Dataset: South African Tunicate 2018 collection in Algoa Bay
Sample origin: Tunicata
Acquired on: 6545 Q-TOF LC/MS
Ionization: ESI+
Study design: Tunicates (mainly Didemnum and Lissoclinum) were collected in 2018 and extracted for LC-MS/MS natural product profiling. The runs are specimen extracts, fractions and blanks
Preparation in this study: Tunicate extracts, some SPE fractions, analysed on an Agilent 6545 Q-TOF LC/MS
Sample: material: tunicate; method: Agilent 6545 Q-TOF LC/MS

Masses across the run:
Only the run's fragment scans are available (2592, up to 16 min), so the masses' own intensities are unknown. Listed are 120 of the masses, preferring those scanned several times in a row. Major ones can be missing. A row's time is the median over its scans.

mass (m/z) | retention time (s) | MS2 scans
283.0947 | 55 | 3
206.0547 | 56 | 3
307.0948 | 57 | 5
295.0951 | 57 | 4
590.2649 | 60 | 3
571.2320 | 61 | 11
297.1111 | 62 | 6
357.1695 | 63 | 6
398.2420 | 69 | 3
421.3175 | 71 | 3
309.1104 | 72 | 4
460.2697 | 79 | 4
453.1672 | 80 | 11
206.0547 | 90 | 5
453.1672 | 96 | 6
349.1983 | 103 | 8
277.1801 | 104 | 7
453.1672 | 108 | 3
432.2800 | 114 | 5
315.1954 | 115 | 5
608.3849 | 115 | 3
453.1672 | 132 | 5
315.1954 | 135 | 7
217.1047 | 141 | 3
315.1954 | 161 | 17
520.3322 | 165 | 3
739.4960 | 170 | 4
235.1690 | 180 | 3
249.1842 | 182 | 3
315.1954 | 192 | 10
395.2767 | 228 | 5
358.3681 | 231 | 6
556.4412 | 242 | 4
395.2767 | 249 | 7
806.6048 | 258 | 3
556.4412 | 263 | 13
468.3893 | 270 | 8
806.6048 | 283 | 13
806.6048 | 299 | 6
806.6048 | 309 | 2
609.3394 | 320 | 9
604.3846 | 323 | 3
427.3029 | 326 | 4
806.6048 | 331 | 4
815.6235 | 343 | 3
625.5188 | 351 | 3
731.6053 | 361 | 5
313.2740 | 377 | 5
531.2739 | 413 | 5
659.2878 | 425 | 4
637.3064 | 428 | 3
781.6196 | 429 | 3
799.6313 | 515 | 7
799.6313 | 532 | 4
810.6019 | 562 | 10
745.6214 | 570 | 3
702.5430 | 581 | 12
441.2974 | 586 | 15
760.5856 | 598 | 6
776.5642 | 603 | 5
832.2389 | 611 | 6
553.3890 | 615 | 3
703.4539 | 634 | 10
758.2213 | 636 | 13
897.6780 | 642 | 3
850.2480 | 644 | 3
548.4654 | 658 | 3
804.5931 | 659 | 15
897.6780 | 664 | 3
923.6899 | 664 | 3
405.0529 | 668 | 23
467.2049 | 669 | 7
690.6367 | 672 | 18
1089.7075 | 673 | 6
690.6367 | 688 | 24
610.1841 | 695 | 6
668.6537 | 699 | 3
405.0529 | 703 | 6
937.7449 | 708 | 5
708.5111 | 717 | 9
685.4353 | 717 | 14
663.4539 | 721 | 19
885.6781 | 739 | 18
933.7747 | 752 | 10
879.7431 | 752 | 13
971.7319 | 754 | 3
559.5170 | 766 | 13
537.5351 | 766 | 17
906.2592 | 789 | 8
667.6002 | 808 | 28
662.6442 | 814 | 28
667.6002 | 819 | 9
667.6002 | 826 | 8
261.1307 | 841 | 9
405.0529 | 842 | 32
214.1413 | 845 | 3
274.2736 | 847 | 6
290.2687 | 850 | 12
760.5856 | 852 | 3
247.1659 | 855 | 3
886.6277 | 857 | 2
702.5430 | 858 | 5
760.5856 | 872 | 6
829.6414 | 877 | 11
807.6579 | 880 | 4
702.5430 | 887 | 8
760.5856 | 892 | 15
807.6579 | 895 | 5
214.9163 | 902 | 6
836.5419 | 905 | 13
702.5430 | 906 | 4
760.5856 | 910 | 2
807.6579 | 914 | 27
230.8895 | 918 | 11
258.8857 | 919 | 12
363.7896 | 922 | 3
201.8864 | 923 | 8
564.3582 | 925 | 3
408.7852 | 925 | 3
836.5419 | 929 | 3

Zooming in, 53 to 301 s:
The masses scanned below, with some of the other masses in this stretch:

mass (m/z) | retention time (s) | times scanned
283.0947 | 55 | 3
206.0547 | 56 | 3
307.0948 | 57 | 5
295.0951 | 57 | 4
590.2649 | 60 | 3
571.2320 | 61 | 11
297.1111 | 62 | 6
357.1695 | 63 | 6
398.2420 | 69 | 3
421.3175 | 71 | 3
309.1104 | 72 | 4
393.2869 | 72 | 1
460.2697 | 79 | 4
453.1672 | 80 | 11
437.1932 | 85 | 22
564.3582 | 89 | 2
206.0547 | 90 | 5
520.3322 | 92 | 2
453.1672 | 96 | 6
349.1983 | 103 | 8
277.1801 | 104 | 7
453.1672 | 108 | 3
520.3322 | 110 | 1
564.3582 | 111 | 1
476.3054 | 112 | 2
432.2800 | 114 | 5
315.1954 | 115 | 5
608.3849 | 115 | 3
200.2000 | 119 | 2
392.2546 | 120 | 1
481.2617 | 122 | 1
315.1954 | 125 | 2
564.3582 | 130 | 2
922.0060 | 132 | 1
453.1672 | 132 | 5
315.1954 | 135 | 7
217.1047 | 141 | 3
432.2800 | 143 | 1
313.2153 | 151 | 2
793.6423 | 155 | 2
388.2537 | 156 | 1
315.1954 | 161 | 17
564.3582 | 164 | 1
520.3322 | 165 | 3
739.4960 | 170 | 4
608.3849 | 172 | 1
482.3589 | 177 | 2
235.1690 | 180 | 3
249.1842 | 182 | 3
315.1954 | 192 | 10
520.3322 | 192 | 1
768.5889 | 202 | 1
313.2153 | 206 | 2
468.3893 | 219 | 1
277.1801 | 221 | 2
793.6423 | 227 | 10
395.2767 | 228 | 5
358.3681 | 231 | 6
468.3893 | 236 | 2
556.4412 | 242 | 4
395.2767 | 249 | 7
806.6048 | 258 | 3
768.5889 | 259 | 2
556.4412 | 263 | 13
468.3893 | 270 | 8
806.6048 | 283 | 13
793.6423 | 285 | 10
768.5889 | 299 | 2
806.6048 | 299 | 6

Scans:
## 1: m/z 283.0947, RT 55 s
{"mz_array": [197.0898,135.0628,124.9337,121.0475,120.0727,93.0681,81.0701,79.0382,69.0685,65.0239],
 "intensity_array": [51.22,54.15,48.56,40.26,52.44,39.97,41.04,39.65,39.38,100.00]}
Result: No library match. No confident formula. Low-mass fragments fit 81.0701 C6H9+, 79.0382 C2H7O3+.

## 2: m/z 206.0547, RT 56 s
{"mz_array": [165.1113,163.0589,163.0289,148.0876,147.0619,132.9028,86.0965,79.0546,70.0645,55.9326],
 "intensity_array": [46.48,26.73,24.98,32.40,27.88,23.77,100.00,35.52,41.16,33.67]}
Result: Tentative composition C5H14NNaO4P+. The call may need more than this one scan. Much of the strong signal is not assigned to this ion.

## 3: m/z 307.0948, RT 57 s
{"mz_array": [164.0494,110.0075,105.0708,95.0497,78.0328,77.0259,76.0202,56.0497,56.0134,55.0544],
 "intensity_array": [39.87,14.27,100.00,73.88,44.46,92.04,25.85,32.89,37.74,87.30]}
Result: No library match. No confident formula. Low-mass fragments fit 95.0497 C6H7O+, 56.0497 C3H6N+, 56.0134 C2H2NO+, 55.0544 C4H7+.

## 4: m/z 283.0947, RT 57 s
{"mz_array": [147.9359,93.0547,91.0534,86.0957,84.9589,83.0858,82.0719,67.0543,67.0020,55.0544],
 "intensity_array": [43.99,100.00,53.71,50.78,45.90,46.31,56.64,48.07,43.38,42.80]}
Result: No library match. No confident formula. Low-mass fragments fit 93.0547 C3H9O3+, 91.0534 C7H7+, 86.0957 C5H12N+, 83.0858 C6H11+, 67.0543 C5H7+, 55.0544 C4H7+.

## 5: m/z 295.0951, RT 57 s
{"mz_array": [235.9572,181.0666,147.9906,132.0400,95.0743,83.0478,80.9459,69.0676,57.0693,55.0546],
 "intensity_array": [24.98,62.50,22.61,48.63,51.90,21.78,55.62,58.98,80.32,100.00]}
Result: Tentative composition C12H24O2PS2+.

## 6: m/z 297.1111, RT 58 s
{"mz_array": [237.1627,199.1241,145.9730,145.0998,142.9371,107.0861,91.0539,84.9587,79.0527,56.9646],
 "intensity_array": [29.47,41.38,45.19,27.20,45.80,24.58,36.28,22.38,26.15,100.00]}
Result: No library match. No confident formula. Low-mass fragments fit 107.0861 C8H11+, 91.0539 C7H7+.

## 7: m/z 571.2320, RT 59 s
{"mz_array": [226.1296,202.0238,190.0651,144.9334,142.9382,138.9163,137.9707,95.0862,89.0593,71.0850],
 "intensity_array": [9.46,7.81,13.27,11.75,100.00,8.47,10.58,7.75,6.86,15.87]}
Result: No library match. No confident formula. Low-mass fragments fit 95.0862 C7H11+, 89.0593 C4H9O2+, 71.0850 C5H11+.

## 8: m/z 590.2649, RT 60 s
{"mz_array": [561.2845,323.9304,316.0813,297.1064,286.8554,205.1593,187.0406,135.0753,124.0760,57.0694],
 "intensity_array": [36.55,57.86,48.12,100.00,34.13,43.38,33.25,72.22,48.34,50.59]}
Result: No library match. No confident formula. Low-mass fragments fit 124.0760 C7H10NO+, 57.0694 C4H9+.

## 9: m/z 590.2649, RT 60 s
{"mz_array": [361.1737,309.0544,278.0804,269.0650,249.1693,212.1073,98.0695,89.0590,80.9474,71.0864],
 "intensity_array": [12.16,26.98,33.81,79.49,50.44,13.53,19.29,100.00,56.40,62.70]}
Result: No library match. No confident formula. Low-mass fragments fit 89.0590 C4H9O2+, 71.0864 C5H11+.

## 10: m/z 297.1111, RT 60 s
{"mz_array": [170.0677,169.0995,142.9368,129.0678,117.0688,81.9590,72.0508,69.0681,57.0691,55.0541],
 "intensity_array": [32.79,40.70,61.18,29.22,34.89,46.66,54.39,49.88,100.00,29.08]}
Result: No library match. No confident formula. Low-mass fragments fit 57.0691 C4H9+, 55.0541 C4H7+.

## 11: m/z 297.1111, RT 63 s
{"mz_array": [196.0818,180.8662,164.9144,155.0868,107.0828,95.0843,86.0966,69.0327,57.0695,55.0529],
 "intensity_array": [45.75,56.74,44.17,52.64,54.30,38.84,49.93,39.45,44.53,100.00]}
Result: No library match. No confident formula. Low-mass fragments fit 86.0966 C5H12N+, 57.0695 C4H9+.

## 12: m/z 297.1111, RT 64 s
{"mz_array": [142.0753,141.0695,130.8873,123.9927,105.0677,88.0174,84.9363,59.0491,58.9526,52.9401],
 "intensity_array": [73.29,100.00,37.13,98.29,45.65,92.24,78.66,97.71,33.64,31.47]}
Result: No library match. No confident formula. Low-mass fragments fit 141.0695 C11H9+, 59.0491 C3H7O+.

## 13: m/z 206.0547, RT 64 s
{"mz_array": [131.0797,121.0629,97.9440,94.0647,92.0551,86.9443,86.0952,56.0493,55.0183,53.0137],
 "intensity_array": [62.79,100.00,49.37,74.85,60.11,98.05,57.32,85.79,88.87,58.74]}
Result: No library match. No confident formula. Low-mass fragments fit 56.0493 C3H6N+, 55.0183 C3H3O+, 53.0137 C2HN2+.

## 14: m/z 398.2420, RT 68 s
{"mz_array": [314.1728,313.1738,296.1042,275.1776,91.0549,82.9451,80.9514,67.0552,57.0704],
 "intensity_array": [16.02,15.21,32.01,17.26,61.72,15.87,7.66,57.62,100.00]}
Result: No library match. No confident formula. Low-mass fragments fit 91.0549 C7H7+, 57.0704 C4H9+.

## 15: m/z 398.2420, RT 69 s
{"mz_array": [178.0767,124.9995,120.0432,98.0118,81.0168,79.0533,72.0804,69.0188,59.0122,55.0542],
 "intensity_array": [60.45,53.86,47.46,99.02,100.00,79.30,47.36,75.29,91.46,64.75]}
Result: Tentative composition C21H33N3NaO3+. Another ion of the same compound would help confirm this.
Peak formulas, by exact mass: 178.0767: C14H10+•; 79.0533: C6H7+; 72.0804: C4H10N+; 59.0122: C2H3O2+; 55.0542: C4H7+

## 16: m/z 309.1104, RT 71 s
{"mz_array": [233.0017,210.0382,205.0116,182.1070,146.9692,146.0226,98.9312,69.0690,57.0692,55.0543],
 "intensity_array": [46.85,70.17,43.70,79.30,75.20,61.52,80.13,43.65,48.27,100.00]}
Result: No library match. No confident formula. Low-mass fragments fit 69.0690 C5H9+, 57.0692 C4H9+, 55.0543 C4H7+.

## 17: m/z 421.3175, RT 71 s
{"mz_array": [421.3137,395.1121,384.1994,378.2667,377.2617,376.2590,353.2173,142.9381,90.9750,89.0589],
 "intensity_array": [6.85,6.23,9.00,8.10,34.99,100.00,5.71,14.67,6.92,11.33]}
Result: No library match. No confident formula. Losses from the precursor: C2H7N to 376.2590. Low-mass fragments fit 89.0589 C4H9O2+.

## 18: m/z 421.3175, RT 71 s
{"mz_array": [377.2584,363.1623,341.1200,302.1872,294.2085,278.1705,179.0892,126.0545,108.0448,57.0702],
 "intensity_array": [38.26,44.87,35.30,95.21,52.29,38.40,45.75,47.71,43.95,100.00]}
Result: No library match. Tentative formulas, best first: C23H41N4O3+, score 0.11. Low-mass fragments fit 108.0448 C6H6NO+, 57.0702 C4H9+.

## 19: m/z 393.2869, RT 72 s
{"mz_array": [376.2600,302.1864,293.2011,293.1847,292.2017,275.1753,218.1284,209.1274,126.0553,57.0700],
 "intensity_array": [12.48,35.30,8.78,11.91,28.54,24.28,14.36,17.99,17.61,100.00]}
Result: [M+NH4]+ of C21H33N3O3, probably CC(C)(C)C(=O)Nc1cc(NC(=O)C(C)(C)C)cc(NC(=O)C(C)(C)C)c1.
Candidates for C21H33N3O3 [M+NH4]+, with the chance of each: 0.70 CC(C)(C)C(=O)Nc1cc(NC(=O)C(C)(C)C)cc(NC(=O)C(C)(C)C)c1; 0.04 CC(C)(C)C(=O)Nc1cccc(NC(=O)C(C)(C)C)c1NC(=O)C(C)(C)C; 0.26 not listed
Peak formulas, by exact mass: 376.2600: C21H34N3O3+; 302.1864: C19H26O3+•; 293.2011: C20H25N2+; 293.1847: C16H25N2O3+; 292.2017: C16H26N3O2+; 275.1753: C16H23N2O2+; 218.1284: C12H16N3O+; 209.1274: C11H17N2O2+; 126.0553: C6H8NO2+; 57.0700: C4H9+

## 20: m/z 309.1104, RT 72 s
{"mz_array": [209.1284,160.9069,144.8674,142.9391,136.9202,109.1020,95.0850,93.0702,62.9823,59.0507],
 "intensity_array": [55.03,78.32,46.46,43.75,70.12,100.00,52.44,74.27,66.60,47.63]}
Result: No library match. No confident formula. Low-mass fragments fit 95.0850 C7H11+, 93.0702 C7H9+.

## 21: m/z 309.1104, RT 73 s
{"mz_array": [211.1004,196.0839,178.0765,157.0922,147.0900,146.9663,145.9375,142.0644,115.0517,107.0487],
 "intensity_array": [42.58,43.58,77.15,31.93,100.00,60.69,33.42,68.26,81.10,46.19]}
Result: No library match. No confident formula. Low-mass fragments fit 142.0644 C10H8N+.

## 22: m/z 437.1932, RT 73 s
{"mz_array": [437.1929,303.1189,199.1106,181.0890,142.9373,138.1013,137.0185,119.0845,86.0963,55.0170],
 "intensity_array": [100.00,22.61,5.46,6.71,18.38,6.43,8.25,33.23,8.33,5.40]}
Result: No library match. No confident formula. Low-mass fragments fit 86.0963 C5H12N+, 55.0170 C3H3O+.

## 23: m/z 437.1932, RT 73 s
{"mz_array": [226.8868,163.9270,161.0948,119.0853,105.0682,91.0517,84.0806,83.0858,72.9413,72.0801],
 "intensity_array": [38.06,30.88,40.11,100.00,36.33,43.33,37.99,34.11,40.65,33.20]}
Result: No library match. No confident formula. Low-mass fragments fit 119.0853 C9H11+, 84.0806 C5H10N+, 83.0858 C6H11+, 72.0801 C4H10N+.

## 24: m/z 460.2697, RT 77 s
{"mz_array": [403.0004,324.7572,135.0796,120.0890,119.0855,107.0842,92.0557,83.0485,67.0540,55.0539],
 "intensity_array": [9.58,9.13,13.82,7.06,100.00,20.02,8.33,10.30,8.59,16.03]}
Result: Ion formula C26H38NO6+; adduct and structure open.
Peak formulas, by exact mass: 135.0796: C9H11O+; 119.0855: C9H11+; 83.0485: C5H7O+; 67.0540: C5H7+; 55.0539: C4H7+

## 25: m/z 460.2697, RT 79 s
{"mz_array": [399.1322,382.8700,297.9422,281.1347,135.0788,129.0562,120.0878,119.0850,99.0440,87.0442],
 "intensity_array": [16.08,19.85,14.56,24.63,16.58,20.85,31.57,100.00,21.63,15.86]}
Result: Tentative composition C26H38NO6+. This scan alone may not settle the call.

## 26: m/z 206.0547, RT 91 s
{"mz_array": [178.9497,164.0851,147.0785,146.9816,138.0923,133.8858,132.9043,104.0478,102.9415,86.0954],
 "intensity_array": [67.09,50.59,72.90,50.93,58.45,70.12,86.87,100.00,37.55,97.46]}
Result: Tentative composition C5H14NNaO4P+. The call may need more than this one scan. Much of the strong signal is not assigned to this ion.

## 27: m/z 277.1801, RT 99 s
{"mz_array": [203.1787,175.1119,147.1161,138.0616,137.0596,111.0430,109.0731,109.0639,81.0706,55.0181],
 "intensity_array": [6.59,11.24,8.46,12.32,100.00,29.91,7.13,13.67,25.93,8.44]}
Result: Ion formula C17H25O3+; adduct and structure open.
Peak formulas, by exact mass: 203.1787: C15H23+; 175.1119: C12H15O+; 147.1161: C11H15+; 137.0596: C8H9O2+; 111.0430: C6H7O2+; 109.0639: C7H9O+; 81.0706: C6H9+; 55.0181: C3H3O+

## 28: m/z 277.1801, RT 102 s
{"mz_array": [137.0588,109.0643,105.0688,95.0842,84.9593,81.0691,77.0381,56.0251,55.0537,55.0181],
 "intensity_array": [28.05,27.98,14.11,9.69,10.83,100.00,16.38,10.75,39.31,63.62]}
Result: Ion formula C17H25O3+; adduct and structure open.
Peak formulas, by exact mass: 137.0588: C8H9O2+; 109.0643: C7H9O+; 105.0688: C8H9+; 81.0691: C6H9+; 77.0381: C6H5+; 55.0537: C4H7+; 55.0181: C3H3O+

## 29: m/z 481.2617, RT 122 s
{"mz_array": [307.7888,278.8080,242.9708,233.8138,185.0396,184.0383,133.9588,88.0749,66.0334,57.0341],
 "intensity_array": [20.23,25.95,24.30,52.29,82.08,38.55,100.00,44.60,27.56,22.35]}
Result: Tentative composition C20H42NaO11+. Another ion of the same compound would help confirm this. Much of the strong signal is not assigned to this ion.

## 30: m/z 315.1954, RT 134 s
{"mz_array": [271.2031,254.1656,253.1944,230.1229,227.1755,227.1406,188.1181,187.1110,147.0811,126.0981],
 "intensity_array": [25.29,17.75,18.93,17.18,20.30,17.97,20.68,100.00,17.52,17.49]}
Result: [M+H]+ of C20H26O3; probably CC(C)c1ccc2c(c1)C(=O)CC1C(C)(C(=O)O)CCCC21C or a near isomer.

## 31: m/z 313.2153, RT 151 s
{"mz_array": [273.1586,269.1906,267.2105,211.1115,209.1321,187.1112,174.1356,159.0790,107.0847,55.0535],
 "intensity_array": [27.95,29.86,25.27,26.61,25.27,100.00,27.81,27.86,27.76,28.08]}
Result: Tentative composition C21H29O2+.
Candidates for C21H28O2 [M+H]+, with the chance of each: 0.38 pregna-4,9(11)-diene-3,20-dione, CC(=O)C1CCC2C3CCC4=CC(=O)CCC4(C)C3=CCC12C; 0.62 not listed
Peak formulas, by exact mass: 269.1906: C19H25O+; 267.2105: C20H27+; 211.1115: C15H15O+; 209.1321: C16H17+; 187.1112: C13H15O+; 107.0847: C8H11+; 55.0535: C4H7+

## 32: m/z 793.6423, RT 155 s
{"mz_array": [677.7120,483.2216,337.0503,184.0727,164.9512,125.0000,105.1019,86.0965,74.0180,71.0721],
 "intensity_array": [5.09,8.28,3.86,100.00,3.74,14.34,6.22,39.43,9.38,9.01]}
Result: Ion C43H90N2O8P+, likely [M+NH4]+ of C43H86NO8P; structure open. Likely class: Glycerophospholipids.
Peak formulas, by exact mass: 184.0727: C5H15NO4P+; 125.0000: C2H6O4P+; 105.1019: C4H13N2O+; 86.0965: C5H12N+

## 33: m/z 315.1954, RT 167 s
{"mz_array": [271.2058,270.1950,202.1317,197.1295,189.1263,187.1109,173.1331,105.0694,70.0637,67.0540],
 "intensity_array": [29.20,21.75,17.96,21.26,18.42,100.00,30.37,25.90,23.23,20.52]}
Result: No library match. No confident formula. Losses from the precursor: CO2 to 271.2058. Low-mass fragments fit 173.1331 C13H17+, 105.0694 C8H9+, 67.0540 C5H7+.

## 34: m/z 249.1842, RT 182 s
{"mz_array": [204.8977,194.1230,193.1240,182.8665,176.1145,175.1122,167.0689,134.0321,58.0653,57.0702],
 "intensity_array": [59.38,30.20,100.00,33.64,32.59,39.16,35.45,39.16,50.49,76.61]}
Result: Tentative composition C16H25O2+. Much of the strong signal is not assigned to this ion.

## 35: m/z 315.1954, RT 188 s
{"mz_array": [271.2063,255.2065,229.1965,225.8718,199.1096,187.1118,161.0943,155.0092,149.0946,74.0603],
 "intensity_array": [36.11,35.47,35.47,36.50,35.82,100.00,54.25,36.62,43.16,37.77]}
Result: Ion formula C20H27O3+; adduct and structure open. Much of the strong signal is not assigned to this ion.

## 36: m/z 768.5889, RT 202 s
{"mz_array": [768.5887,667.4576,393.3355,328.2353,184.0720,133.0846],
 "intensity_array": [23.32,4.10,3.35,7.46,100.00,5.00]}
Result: Level 3: PC O-36:4 | C44H82NO7P | [M+H]+. Only the total of carbons and double bonds is known.

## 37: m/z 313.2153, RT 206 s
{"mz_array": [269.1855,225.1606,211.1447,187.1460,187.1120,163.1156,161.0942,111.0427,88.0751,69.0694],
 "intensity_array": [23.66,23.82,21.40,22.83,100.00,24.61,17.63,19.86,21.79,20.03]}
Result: Tentative composition C21H29O2+. Much of the strong signal is not assigned to this ion.

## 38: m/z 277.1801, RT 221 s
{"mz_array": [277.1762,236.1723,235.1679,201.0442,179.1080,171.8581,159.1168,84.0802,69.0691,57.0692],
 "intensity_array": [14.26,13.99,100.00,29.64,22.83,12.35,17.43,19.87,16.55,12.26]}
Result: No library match. No confident formula. Low-mass fragments fit 159.1168 C12H15+, 84.0802 C5H10N+, 69.0691 C5H9+, 57.0692 C4H9+.

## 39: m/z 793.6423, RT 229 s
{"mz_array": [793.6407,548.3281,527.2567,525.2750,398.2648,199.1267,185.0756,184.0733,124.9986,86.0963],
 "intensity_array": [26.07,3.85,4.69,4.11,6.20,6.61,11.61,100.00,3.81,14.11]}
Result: Ion C43H90N2O8P+, likely [M+NH4]+ of C43H86NO8P; structure open.
Peak formulas, by exact mass: 793.6407: precursor; 398.2648: C18H41NO6P+; 184.0733: C5H15NO4P+; 86.0963: C5H12N+

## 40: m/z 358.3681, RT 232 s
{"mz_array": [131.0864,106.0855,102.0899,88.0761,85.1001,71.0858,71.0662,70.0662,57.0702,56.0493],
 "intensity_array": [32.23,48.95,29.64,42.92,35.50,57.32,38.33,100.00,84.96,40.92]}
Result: Ion formula C22H48NO2+; adduct and structure open.

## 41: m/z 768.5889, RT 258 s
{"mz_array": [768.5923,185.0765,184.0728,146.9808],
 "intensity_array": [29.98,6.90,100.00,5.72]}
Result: [M+H]+ of PC O-36:4, C44H82NO7P.
Peak formulas, by exact mass: 768.5923: precursor; 184.0728: C5H15NO4P+

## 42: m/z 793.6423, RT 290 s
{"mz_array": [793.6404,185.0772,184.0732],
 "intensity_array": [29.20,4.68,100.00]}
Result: Ion C43H90N2O8P+, likely [M+NH4]+ of C43H86NO8P; structure open. Likely class: Glycerophospholipids.
Peak formulas, by exact mass: 793.6404: precursor; 184.0732: C5H15NO4P+

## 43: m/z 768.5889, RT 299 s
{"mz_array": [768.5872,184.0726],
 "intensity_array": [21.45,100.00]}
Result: [M+H]+ of PC O-36:4, C44H82NO7P (rule-based lipid annotation).
Peak formulas, by exact mass: 768.5872: precursor; 184.0726: C5H15NO4P+

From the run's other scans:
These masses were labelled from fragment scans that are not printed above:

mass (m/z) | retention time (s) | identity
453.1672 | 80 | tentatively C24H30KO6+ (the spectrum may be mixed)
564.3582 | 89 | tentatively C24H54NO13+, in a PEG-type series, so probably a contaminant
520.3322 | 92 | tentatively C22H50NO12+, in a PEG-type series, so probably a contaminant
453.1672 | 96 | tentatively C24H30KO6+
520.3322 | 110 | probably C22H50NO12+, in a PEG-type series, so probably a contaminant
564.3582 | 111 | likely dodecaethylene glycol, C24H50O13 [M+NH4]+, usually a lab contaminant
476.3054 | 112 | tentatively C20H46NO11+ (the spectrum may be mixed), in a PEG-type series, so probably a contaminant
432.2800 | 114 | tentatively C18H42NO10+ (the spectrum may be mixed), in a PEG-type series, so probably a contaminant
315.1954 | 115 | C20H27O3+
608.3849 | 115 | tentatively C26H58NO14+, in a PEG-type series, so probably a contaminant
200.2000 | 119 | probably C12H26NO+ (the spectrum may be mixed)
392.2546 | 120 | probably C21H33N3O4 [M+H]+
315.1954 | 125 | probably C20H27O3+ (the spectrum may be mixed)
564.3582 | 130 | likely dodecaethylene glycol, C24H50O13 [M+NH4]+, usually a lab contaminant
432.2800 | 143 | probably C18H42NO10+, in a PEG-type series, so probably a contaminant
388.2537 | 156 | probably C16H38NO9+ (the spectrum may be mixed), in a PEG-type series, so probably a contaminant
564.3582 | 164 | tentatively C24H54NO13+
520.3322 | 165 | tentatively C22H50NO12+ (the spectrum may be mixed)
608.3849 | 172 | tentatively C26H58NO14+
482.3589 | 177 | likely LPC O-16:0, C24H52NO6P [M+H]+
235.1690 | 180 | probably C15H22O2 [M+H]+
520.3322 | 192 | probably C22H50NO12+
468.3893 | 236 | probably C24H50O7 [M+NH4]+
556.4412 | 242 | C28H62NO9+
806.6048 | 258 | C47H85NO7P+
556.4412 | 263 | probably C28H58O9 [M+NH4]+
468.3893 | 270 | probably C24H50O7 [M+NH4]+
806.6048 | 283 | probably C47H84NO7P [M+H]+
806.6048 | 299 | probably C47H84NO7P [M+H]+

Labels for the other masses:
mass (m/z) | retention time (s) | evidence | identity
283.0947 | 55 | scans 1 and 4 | unlabelled
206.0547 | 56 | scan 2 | tentatively C5H14NNaO4P+ (the spectrum may be mixed)
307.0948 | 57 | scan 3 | unlabelled
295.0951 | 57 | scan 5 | tentatively C12H24O2PS2+
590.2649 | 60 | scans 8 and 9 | unlabelled
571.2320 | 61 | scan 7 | unlabelled
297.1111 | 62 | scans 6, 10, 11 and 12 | unlabelled
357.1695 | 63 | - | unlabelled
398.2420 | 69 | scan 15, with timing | probably [M+Na]+ of the molecule that gives 393.2869 (C21H33N3O3), usually a lab contaminant
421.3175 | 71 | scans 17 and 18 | unlabelled
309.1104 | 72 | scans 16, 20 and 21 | unlabelled
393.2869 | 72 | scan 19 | likely CC(C)(C)C(=O)Nc1cc(NC(=O)C(C)(C)C)cc(NC(=O)C(C)(C)C)c1, C21H33N3O3 [M+NH4]+, usually a lab contaminant
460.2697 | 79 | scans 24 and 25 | C26H38NO6+
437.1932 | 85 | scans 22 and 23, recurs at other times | unlabelled (perhaps background, or a peak's tail)
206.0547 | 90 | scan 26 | tentatively C5H14NNaO4P+ (the spectrum may be mixed)
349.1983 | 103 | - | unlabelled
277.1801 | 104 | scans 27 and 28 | C17H25O3+
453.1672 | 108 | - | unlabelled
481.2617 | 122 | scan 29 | tentatively C20H42NaO11+ (the spectrum may be mixed)
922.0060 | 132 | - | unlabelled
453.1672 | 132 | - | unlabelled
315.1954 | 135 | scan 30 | likely CC(C)c1ccc2c(c1)C(=O)CC1C(C)(C(=O)O)CCCC21C or an isomer, C20H26O3 [M+H]+
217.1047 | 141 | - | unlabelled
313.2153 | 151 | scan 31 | tentatively C21H29O2+
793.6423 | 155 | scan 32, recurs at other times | probably C43H86NO8P [M+NH4]+ (perhaps background, or a peak's tail)
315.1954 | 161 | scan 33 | unlabelled
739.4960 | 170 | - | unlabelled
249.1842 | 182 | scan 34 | tentatively C16H25O2+ (the spectrum may be mixed)
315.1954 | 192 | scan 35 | probably C20H27O3+ (the spectrum may be mixed)
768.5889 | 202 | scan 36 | PC O-36:4, C44H82NO7P [M+H]+
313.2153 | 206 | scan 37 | tentatively C21H29O2+ (the spectrum may be mixed)
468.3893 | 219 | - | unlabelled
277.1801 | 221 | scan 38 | unlabelled
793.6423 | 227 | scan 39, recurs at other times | probably C43H86NO8P [M+NH4]+ (perhaps background, or a peak's tail)
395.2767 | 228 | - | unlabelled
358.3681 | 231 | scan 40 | probably C22H48NO2+
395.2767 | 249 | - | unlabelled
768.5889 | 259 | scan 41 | PC O-36:4, C44H82NO7P [M+H]+
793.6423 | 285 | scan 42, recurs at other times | probably C43H86NO8P [M+NH4]+ (perhaps background, or a peak's tail)
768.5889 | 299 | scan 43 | PC O-36:4, C44H82NO7P [M+H]+

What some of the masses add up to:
- At 72 s, 2 masses probably come from one molecule, likely CC(C)(C)C(=O)Nc1cc(NC(=O)C(C)(C)C)cc(NC(=O)C(C)(C)C)c1 (C21H33N3O3), usually a lab contaminant: 393.2869 [M+NH4]+ and 398.2420 [M+Na]+.